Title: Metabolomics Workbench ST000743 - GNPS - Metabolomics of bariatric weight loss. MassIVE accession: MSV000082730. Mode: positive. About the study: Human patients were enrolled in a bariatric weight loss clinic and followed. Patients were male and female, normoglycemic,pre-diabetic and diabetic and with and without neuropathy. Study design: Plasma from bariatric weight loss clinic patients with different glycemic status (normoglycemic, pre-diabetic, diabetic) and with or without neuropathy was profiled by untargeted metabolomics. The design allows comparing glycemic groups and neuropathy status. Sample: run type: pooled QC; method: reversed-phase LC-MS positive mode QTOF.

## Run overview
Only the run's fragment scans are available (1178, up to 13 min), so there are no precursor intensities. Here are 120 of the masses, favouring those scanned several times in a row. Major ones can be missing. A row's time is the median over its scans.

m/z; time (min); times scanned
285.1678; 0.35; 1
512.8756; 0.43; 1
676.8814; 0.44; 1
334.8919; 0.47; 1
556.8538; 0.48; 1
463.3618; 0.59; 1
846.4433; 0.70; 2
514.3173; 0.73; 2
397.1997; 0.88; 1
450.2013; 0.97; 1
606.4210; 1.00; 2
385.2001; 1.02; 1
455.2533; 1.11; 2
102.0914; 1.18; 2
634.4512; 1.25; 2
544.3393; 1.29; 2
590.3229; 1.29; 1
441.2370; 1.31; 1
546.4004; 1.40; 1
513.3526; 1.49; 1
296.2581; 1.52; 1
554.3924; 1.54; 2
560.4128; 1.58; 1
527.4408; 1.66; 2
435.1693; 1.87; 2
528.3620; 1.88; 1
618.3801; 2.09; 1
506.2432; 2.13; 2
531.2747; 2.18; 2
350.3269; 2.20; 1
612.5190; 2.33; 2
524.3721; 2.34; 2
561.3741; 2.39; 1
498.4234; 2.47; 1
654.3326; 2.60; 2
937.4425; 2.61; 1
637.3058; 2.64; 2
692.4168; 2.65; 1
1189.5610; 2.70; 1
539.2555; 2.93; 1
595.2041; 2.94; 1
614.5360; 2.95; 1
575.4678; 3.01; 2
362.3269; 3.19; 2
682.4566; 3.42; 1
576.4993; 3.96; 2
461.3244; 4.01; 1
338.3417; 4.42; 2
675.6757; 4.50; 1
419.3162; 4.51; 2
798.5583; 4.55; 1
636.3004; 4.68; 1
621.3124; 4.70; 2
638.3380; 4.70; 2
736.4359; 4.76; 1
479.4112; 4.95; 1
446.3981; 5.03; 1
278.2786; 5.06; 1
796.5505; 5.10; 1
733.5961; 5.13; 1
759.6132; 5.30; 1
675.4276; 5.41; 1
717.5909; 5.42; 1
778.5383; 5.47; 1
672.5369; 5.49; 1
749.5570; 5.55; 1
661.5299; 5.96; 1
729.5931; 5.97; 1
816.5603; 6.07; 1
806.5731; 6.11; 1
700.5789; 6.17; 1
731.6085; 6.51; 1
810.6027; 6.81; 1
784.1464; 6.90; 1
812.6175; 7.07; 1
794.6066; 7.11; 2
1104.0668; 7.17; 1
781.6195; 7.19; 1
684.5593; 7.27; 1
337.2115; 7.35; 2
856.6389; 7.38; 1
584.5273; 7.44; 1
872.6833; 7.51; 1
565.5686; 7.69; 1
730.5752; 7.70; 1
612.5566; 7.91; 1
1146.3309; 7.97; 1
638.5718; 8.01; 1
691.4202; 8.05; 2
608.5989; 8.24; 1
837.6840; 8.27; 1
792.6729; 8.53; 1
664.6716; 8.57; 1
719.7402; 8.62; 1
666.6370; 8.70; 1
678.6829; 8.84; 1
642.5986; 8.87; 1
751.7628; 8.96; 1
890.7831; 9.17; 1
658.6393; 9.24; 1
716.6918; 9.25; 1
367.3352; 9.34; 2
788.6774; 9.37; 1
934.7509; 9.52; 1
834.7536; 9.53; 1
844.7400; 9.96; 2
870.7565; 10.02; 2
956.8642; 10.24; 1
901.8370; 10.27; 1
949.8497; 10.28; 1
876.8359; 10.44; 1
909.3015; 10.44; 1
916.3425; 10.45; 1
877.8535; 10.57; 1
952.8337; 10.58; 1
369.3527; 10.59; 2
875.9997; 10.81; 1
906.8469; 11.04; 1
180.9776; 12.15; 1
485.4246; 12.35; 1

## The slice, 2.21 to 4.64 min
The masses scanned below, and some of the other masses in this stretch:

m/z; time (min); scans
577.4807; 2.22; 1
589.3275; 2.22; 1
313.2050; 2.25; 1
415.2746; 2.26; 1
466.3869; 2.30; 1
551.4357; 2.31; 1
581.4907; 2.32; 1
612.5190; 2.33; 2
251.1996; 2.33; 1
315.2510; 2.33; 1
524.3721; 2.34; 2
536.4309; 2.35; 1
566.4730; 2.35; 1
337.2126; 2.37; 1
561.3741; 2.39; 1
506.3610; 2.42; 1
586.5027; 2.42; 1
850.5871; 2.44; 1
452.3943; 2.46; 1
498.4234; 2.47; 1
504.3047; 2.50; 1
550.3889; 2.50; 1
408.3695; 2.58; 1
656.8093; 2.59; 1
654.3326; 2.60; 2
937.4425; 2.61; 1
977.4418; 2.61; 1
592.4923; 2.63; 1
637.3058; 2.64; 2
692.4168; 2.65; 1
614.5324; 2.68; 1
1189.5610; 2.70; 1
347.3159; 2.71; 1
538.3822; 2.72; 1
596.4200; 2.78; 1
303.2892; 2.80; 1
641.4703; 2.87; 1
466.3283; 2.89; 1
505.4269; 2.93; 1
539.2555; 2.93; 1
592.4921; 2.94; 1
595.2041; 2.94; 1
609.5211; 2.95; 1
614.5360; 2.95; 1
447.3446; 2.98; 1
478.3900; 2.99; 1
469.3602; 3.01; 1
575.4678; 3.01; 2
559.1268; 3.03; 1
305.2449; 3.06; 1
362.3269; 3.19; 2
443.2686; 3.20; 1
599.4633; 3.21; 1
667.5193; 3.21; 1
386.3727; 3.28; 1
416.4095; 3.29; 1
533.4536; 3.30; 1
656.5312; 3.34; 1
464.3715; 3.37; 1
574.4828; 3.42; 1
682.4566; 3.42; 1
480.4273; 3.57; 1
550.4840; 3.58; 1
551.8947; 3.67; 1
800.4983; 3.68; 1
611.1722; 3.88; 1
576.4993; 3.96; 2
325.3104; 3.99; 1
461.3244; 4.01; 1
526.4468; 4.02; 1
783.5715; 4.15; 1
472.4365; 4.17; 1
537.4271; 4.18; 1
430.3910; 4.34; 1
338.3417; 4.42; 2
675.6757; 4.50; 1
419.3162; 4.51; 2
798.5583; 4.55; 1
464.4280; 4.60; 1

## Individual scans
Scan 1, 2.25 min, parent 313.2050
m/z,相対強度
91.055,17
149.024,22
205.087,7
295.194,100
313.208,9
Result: Ranked ion formulas (unconfirmed): C16H30N2O2P+, score 0.48. Mass differences fit H2O to 295.194. Small ions: 91.055 C7H7+.

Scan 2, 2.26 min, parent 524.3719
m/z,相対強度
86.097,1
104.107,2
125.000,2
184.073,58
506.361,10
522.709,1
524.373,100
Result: lysophosphatidylcholine; LPC 18:0; C26H54NO7P; [M+H]+.
Peak assignments:
  104.107 C5H14NO+
  184.073 C5H15NO4P+
  506.361 C26H53NO6P+ loss of H2O
  524.373 precursor

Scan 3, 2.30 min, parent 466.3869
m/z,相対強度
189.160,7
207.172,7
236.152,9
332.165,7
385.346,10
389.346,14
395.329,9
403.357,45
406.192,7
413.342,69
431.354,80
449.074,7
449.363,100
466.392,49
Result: A weak lead: FA 28:4;O2, C28H48O4, [M+NH4]+.
Peak assignments:
  385.346 C27H45O+
  395.329 C28H43O+
  403.357 C27H47O2+ loss of CH5NO2
  413.342 C28H45O2+ loss of 2 H2O + NH3
  431.354 C28H47O3+ loss of H2O + NH3
  449.363 C28H49O4+ loss of NH3
  466.392 precursor

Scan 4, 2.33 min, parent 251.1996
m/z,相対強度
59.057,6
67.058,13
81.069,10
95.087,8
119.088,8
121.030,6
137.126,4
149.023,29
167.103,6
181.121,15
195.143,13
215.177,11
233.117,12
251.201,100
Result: Tentative composition C16H27O2+. A better scan would help confirm this.

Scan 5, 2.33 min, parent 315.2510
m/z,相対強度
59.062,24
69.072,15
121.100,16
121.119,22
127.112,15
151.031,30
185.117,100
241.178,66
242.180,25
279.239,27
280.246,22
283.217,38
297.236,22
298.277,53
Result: Not annotated.

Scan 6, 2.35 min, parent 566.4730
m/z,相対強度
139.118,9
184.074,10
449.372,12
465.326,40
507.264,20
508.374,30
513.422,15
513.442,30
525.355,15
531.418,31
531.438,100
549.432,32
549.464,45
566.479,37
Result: Mass differences fit H2O + NH3 to 531.438.

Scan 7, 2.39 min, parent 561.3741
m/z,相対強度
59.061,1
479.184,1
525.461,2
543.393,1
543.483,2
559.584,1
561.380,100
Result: Tentative composition C28H58KO8+. Another ion of the same compound would help confirm this.

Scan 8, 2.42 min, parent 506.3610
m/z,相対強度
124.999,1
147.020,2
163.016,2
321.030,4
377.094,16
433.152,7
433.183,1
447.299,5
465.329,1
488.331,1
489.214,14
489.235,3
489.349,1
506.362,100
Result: Composition C26H53NO6P+; not identified further. Another ion of the same compound would help confirm this.

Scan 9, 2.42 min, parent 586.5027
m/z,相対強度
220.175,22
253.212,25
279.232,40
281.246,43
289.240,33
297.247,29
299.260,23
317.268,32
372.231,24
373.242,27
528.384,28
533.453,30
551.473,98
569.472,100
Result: Tentative composition C34H68NO6+. The call may need more than this one scan.

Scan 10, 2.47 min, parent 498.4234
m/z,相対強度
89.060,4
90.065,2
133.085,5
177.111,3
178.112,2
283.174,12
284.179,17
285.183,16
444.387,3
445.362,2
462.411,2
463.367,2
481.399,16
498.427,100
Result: Small ions: 89.060 C4H9O2+.

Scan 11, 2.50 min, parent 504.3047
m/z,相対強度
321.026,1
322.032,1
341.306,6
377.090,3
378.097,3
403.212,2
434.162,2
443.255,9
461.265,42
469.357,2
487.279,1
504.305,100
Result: A weak lead: LPE 18:0, C23H48NO7P, [M+Na]+.
Peak assignments:
  341.306 C21H41O3+
  443.255 C21H41NaO6P+ loss of C2H7NO
  461.265 C21H43NaO7P+ loss of C2H5N
  504.305 precursor

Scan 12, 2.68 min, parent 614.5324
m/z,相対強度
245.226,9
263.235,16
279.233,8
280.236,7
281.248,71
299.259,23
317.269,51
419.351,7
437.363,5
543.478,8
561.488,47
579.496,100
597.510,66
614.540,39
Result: Likely formula C36H68O6 ([M+NH4]+, ion C36H72NO6+).
Peak assignments:
  245.226 C18H29+
  279.233 C18H31O2+
  281.248 C18H33O2+
  299.259 C18H35O3+
  317.269 C18H37O4+
  543.478 C36H63O3+
  561.488 C36H65O4+ loss of 2 H2O + NH3
  579.496 C36H67O5+ loss of H2O + NH3
  597.510 C36H69O6+ loss of NH3
  614.540 precursor

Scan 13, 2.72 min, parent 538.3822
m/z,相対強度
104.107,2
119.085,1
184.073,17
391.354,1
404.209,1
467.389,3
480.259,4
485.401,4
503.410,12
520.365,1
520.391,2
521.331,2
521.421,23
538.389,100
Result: Small ions: 119.085 C9H11+, 104.107 C5H14NO+.

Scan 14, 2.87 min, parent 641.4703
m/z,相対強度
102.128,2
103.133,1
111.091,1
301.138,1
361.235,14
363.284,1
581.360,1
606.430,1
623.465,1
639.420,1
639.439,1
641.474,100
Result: Small ions: 111.091 C6H11N2+, 102.128 C6H16N+.

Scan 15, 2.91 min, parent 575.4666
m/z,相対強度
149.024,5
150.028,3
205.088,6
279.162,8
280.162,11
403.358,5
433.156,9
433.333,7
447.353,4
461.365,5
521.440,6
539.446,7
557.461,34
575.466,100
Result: Tentative composition C36H63O5+. Another ion of the same compound would help confirm this.

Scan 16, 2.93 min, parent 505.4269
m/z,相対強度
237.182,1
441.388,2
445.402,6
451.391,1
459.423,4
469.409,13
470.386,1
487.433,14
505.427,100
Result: Tentative composition C32H57O4+.

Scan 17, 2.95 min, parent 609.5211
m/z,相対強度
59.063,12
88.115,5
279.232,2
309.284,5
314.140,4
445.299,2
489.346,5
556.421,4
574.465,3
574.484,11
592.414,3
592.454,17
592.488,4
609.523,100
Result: Composition C36H69N2O5+; not identified further. Another ion of the same compound would help confirm this.

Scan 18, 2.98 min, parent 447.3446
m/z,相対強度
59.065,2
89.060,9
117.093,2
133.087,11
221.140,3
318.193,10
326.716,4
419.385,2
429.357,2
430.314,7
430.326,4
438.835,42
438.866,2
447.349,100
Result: Small ions: 133.087 C6H13O3+, 89.060 C4H9O2+.

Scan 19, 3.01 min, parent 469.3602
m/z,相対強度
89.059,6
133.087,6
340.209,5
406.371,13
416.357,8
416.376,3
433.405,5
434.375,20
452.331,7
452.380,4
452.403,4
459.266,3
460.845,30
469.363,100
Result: Small ions: 133.087 C6H13O3+, 89.059 C4H9O2+.

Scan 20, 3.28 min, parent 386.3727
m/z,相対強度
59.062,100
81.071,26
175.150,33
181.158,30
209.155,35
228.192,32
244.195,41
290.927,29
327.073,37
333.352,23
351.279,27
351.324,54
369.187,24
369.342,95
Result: Unassigned.

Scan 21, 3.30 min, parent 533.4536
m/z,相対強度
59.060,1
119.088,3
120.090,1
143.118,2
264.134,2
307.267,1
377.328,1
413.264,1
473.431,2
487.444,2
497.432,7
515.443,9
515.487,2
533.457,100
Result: Mass differences fit H2O to 515.443, 2 H2O to 497.432, C2H4O2 to 473.431. Small ions: 143.118 C7H15N2O+, 59.060 C2H7N2+.

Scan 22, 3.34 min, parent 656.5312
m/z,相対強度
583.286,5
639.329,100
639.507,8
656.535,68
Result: Tentative composition C34H74NO10+. A better scan would help confirm this. Much of the strong signal is not assigned to this ion.

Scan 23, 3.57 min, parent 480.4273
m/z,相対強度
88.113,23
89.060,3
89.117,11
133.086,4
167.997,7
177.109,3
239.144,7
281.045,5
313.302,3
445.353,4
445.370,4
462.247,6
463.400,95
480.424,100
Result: [M+NH4]+ of C26H54O6; a weak lead is 2-[2-[2-[2-(2-hexadecoxyethoxy)ethoxy]ethoxy]ethoxy]ethanol, CCCCCCCCCCCCCCCCOCCOCCOCCOCCOCCO or something close to it.
Peak assignments:
  463.400 C26H55O6+ loss of NH3
  480.424 precursor

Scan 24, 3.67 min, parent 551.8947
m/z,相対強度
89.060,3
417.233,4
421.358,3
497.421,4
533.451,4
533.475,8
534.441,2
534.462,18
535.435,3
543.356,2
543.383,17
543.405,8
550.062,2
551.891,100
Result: Small ions: 89.060 C4H9O2+.

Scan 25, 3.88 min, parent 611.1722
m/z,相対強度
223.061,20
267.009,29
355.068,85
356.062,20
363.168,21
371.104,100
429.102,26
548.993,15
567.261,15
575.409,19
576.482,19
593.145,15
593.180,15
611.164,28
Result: Likely siloxane background ion. A better scan would help confirm this.

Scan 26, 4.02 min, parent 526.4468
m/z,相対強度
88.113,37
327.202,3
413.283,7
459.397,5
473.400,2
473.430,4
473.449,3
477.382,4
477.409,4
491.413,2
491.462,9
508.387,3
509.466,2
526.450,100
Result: Ranked ion formulas (unconfirmed): C31H60NO5+, score 0.18. Small ions: 88.113 C5H14N+.

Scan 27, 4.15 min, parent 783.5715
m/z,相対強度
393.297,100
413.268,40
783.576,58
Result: Likely formula C46H80O8 ([M+Na]+, ion C46H80NaO8+).
Peak assignments:
  393.297 C22H42NaO4+
  783.576 precursor

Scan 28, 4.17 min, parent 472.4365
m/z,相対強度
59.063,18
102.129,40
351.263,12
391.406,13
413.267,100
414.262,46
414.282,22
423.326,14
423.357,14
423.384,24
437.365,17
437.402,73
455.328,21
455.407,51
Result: Tentative composition C28H58NO4+.

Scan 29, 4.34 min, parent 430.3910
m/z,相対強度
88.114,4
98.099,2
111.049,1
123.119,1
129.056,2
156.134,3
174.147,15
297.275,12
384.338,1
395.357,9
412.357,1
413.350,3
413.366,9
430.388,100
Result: Tentative composition C25H52NO4+. A better scan would help confirm this.

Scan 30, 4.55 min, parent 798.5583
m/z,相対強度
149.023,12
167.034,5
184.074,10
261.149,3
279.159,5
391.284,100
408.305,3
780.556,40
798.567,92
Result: Likely formula C44H80NO9P ([M+H]+, ion C44H81NO9P+). Likely class: Glycerophospholipids.
Peak assignments:
  149.023 C8H5O3+
  167.034 C8H7O4+
  184.074 C5H15NO4P+
  279.159 C16H23O4+
  391.284 C24H39O4+
  780.556 C44H79NO8P+ loss of H2O
  798.567 precursor

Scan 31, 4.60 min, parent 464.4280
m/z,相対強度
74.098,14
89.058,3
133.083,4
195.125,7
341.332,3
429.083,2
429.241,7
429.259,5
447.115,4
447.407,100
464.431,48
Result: Tentative composition C26H58NO5+. A better scan would help confirm this.
Peak assignments:
  447.407 C26H55O5+ loss of NH3
  464.431 precursor
Ranked candidates for C26H54O5 [M+NH4]+:
  29% 2-[2-[2-(2-octadecoxyethoxy)ethoxy]ethoxy]ethanol, CCCCCCCCCCCCCCCCCCOCCOCCOCCOCCO
  71% not listed

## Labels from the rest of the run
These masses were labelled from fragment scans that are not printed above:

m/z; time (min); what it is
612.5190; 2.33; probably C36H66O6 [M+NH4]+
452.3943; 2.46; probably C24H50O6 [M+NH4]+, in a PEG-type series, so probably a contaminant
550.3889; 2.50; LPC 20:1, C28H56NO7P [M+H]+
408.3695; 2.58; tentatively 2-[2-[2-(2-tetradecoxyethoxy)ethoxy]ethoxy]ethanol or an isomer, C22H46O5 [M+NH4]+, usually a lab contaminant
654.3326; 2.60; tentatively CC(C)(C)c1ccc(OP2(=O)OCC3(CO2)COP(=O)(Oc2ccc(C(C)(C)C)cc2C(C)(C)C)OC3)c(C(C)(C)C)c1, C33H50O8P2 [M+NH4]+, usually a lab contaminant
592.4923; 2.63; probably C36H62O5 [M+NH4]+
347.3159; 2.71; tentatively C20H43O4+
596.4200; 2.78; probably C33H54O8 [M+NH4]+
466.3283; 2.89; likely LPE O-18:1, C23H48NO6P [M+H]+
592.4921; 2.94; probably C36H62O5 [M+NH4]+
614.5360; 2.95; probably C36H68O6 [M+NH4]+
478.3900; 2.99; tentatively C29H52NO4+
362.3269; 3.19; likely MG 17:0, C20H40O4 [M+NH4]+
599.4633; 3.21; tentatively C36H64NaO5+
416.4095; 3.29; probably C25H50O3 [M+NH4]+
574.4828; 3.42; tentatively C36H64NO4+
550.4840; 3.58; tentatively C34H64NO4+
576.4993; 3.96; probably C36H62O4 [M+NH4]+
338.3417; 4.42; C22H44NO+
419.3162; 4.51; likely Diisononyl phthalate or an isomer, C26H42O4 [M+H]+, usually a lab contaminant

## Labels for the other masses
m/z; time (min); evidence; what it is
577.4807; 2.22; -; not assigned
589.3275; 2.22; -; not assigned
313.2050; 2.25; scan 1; not assigned
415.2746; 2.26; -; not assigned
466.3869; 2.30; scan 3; tentatively FA 28:4;O2, C28H48O4 [M+NH4]+
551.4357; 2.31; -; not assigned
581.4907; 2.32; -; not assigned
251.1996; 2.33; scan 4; tentatively C16H27O2+
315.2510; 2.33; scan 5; not assigned
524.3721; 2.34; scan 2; LPC 18:0, C26H54NO7P [M+H]+
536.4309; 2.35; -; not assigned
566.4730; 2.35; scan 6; not assigned
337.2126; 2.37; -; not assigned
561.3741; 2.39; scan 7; tentatively C28H58KO8+
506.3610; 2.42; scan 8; probably C26H53NO6P+
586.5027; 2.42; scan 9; tentatively C34H68NO6+
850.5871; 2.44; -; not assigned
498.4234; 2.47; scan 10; not assigned
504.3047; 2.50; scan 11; tentatively LPE 18:0, C23H48NO7P [M+Na]+
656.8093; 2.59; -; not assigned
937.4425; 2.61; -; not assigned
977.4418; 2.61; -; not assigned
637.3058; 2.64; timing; probably [M+H]+ of the molecule that gives 654.3326 (C33H50O8P2), usually a lab contaminant
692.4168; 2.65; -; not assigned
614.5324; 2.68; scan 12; probably C36H68O6 [M+NH4]+
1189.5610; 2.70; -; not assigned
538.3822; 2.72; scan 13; not assigned
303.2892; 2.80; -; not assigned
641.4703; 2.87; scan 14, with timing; probably [M+2Na-H]+ of the molecule that gives 614.5360 (C36H68O6)
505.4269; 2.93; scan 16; tentatively C32H57O4+
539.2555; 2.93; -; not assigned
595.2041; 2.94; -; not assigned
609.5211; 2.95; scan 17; probably C36H69N2O5+
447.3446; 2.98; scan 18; not assigned
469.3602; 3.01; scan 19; not assigned
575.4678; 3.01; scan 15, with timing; probably [M+H]+ of the molecule that gives 592.4921 (C36H62O5)
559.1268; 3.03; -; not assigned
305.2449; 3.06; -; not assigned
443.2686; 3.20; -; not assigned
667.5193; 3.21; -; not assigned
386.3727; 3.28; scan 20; not assigned
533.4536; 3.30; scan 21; not assigned
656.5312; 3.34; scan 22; tentatively C34H74NO10+ (the spectrum may be mixed)
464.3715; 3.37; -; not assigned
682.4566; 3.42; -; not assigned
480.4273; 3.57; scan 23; tentatively 2-[2-[2-[2-(2-hexadecoxyethoxy)ethoxy]ethoxy]ethoxy]ethanol or an isomer, C26H54O6 [M+NH4]+, usually a lab contaminant
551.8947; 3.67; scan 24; not assigned
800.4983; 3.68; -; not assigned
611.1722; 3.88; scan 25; probably a siloxane background ion
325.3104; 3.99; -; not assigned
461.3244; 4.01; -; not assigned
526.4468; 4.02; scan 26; not assigned
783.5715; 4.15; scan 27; probably C46H80O8 [M+Na]+
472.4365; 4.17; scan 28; tentatively C28H58NO4+
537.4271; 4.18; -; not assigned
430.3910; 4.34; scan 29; tentatively C25H52NO4+
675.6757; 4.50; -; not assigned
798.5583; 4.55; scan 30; probably C44H80NO9P [M+H]+
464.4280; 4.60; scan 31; tentatively C26H58NO5+

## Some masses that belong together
- At 2.60 min, 2 masses probably come from one molecule, tentatively CC(C)(C)c1ccc(OP2(=O)OCC3(CO2)COP(=O)(Oc2ccc(C(C)(C)C)cc2C(C)(C)C)OC3)c(C(C)(C)C)c1 (C33H50O8P2), usually a lab contaminant: 654.3326 [M+NH4]+ and 637.3058 [M+H]+.
- At 2.94 min, 2 masses probably come from one molecule, C36H62O5: 592.4921 [M+NH4]+ and 575.4678 [M+H]+.
- At 2.95 min, 2 masses probably come from one molecule, C36H68O6: 614.5360 [M+NH4]+ and 641.4703 [M+2Na-H]+.